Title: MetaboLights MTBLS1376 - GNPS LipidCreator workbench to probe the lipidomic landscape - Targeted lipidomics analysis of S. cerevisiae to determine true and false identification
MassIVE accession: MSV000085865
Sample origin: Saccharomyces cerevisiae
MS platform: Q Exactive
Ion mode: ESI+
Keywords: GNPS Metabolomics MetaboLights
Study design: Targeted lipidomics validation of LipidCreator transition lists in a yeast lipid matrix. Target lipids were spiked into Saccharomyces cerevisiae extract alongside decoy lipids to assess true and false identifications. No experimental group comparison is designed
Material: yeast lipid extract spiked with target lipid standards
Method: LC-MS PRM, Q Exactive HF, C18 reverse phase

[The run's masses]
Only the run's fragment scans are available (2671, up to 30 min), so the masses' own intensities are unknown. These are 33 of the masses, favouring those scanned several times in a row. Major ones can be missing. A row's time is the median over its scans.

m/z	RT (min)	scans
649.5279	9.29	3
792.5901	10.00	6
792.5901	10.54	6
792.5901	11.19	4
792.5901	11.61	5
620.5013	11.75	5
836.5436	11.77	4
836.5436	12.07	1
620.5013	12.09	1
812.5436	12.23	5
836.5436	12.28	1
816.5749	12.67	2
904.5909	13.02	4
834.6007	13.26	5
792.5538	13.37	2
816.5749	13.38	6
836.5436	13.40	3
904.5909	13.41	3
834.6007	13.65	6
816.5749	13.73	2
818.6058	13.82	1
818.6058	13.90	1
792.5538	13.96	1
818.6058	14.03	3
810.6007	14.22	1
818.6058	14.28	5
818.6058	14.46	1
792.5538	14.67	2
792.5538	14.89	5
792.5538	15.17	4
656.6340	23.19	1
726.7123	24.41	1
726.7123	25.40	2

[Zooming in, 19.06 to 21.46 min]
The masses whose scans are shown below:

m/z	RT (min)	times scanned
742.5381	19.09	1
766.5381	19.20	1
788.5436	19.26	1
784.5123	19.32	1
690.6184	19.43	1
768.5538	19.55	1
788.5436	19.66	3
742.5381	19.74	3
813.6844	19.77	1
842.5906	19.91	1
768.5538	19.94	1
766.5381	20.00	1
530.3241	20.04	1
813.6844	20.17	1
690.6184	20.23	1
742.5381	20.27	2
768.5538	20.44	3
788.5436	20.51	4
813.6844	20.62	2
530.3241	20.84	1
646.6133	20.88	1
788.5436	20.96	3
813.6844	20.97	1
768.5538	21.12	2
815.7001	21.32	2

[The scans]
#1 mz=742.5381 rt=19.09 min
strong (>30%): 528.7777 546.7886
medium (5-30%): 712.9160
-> Best ion formula, uncertain: C41H77NO8P+. This spectrum alone may not be enough to confirm it. Some main peaks are unassigned, so the spectrum may be mixed.

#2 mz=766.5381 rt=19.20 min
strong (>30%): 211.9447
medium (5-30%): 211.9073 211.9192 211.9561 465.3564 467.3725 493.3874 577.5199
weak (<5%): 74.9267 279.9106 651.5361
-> Best ion formula, uncertain: C43H77NO8P+. This scan alone may not settle the call. Some main peaks are unassigned, so the spectrum may be mixed.

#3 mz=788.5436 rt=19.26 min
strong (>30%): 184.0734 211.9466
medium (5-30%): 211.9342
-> Ion C42H79NO10P+, likely [M+H]+ of C42H78NO10P; structure open. Likely class: Glycerophospholipids.

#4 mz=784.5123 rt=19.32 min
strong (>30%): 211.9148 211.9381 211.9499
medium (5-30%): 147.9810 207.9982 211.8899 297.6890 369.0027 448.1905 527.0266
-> Best ion formula, uncertain: C42H75NO10P+. This spectrum alone may not be enough to confirm it. Some main peaks are unassigned, so the spectrum may be mixed.

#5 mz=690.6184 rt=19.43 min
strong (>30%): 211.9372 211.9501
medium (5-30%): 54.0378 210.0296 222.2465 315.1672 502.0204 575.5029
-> Likely inorganic or metal-containing ion. This scan alone may not settle the call.

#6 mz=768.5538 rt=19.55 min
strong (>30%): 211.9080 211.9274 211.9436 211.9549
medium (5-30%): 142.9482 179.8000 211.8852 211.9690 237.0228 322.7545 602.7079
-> Best ion formula, uncertain: C43H79NO8P+. Some main peaks are unassigned, so the spectrum may be mixed.

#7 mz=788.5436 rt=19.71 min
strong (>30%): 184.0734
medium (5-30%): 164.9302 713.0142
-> Composition C42H79NO10P+; not identified further. Likely class: Glycerophospholipids.

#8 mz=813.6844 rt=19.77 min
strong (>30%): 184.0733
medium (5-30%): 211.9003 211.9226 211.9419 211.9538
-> [M+H]+ of SM 42:2;O2, C47H93N2O6P (rule-based lipid annotation).

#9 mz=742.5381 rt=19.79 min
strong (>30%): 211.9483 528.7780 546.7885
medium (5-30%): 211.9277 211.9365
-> Best ion formula, uncertain: C41H77NO8P+. This scan alone may not settle the call. Some main peaks are unassigned, so the spectrum may be mixed.

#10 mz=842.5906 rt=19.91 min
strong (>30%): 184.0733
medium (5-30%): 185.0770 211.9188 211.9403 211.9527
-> Ion C46H85NO10P+, likely [M+H]+ of C46H84NO10P; structure open.

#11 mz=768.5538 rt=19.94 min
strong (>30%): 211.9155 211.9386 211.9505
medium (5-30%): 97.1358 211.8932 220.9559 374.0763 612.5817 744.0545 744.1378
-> Best ion formula, uncertain: C43H79NO8P+. This scan alone may not settle the call. Some main peaks are unassigned, so the spectrum may be mixed.

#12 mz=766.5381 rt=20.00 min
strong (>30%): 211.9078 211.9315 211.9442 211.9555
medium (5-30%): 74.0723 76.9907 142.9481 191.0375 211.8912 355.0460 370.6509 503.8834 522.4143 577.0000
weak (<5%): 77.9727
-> Best ion formula, uncertain: C43H77NO8P+. This scan alone may not settle the call. Some main peaks are unassigned, so the spectrum may be mixed.

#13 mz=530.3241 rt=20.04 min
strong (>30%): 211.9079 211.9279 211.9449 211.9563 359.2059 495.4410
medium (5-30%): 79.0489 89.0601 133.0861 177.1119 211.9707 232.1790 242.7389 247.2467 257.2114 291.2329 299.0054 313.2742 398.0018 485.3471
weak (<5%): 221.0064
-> Fragments with one fitting formula: 133.0861 C6H13O3+, 89.0601 C4H9O2+. Formula: undetermined. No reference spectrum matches.

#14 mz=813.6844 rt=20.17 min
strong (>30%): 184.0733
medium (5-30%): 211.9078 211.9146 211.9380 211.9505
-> Fragments are those of a sphingomyelin. Mass fits SM 42:2;O2, C47H93N2O6P, as [M+H]+.

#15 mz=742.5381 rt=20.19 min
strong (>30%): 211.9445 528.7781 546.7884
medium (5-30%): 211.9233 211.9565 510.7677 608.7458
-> Best ion formula, uncertain: C41H77NO8P+. This spectrum alone may not be enough to confirm it. Some main peaks are unassigned, so the spectrum may be mixed.

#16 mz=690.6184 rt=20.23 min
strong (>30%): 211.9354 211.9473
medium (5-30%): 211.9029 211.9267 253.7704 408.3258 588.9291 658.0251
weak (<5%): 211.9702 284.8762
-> Likely inorganic or metal-containing ion.

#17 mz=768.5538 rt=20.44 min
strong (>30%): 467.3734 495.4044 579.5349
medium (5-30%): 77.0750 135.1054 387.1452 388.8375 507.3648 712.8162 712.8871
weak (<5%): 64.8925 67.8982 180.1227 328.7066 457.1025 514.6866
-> Best ion formula, uncertain: C43H79NO8P+. This scan alone may not settle the call.

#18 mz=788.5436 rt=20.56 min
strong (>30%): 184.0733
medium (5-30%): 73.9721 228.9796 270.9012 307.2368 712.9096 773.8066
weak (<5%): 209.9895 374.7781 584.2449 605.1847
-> Composition C42H79NO10P+; not identified further. Likely class: Glycerophospholipids.

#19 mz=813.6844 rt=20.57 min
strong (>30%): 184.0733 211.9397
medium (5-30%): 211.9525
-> [M+H]+ of SM 42:2;O2, C47H93N2O6P (rule-based lipid annotation). Only the total of carbons and double bonds is known.

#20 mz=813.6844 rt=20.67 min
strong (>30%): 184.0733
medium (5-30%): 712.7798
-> Fragments are those of a sphingomyelin. Mass fits SM 42:2;O2, C47H93N2O6P, as [M+H]+.

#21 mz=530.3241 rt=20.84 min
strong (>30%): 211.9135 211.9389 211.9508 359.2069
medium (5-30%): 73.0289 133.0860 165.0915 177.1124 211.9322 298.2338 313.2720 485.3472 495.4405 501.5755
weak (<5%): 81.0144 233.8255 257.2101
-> Fragments with one fitting formula: 165.0915 C10H13O2+, 133.0860 C6H13O3+, 73.0289 C3H5O2+. Formula: undetermined. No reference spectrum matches.

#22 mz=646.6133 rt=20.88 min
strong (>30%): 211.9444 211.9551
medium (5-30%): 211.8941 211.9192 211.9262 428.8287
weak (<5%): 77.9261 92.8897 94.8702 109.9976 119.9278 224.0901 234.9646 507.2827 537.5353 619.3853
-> Likely inorganic or metal-containing ion. This scan alone may not settle the call.

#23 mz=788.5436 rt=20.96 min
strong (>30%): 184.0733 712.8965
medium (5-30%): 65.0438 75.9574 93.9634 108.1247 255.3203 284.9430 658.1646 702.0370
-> Composition C42H79NO10P+; not identified further. Likely class: Glycerophospholipids.

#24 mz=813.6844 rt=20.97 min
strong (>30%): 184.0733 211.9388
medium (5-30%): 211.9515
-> sphingomyelin; SM 42:2;O2; C47H93N2O6P; [M+H]+.

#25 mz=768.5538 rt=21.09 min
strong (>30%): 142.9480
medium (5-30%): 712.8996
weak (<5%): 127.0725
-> Best ion formula, uncertain: C43H79NO8P+. Some main peaks are unassigned, so the spectrum may be mixed.

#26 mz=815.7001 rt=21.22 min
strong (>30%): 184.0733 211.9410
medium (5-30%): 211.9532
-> Lipid: SM 42:1;O2 (C47H95N2O6P, [M+H]+).

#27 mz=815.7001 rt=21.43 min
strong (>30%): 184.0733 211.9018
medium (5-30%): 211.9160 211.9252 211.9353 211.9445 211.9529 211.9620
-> sphingomyelin; SM 42:1;O2; C47H95N2O6P; [M+H]+. Only the total of carbons and double bonds is known.

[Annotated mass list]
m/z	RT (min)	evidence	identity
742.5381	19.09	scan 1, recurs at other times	tentatively C41H77NO8P+ (the spectrum may be mixed) (perhaps background, or a peak's tail)
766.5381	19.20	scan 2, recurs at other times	tentatively C43H77NO8P+ (the spectrum may be mixed) (perhaps background, or a peak's tail)
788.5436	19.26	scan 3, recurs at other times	probably C42H78NO10P [M+H]+ (perhaps background, or a peak's tail)
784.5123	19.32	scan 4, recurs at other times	tentatively C42H75NO10P+ (the spectrum may be mixed) (perhaps background, or a peak's tail)
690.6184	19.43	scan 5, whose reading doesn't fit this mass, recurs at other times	not assigned (perhaps background, or a peak's tail)
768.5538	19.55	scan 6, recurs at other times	tentatively C43H79NO8P+ (the spectrum may be mixed) (perhaps background, or a peak's tail)
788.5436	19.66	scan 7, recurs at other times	C42H79NO10P+ (perhaps background, or a peak's tail)
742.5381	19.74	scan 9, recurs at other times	tentatively C41H77NO8P+ (the spectrum may be mixed) (perhaps background, or a peak's tail)
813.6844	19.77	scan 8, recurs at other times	SM 42:2;O2, C47H93N2O6P [M+H]+ (perhaps background, or a peak's tail)
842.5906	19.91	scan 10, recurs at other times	probably C46H84NO10P [M+H]+ (perhaps background, or a peak's tail)
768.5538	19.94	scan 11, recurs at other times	tentatively C43H79NO8P+ (the spectrum may be mixed) (perhaps background, or a peak's tail)
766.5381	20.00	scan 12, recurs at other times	tentatively C43H77NO8P+ (the spectrum may be mixed) (perhaps background, or a peak's tail)
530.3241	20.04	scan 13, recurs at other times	not assigned (perhaps background, or a peak's tail)
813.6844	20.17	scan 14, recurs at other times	SM 42:2;O2, C47H93N2O6P [M+H]+ (perhaps background, or a peak's tail)
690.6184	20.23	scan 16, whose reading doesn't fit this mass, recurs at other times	not assigned (perhaps background, or a peak's tail)
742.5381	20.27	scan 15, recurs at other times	tentatively C41H77NO8P+ (the spectrum may be mixed) (perhaps background, or a peak's tail)
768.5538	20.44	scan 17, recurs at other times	tentatively C43H79NO8P+ (perhaps background, or a peak's tail)
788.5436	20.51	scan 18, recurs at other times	C42H79NO10P+ (perhaps background, or a peak's tail)
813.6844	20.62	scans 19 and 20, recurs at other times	SM 42:2;O2, C47H93N2O6P [M+H]+ (perhaps background, or a peak's tail)
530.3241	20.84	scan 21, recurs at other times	not assigned (perhaps background, or a peak's tail)
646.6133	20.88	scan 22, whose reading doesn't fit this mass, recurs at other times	not assigned (perhaps background, or a peak's tail)
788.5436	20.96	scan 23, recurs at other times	C42H79NO10P+ (perhaps background, or a peak's tail)
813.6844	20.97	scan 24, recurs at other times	SM 42:2;O2, C47H93N2O6P [M+H]+ (perhaps background, or a peak's tail)
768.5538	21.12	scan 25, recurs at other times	tentatively C43H79NO8P+ (the spectrum may be mixed) (perhaps background, or a peak's tail)
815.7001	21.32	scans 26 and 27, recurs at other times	SM 42:1;O2, C47H95N2O6P [M+H]+ (perhaps background, or a peak's tail)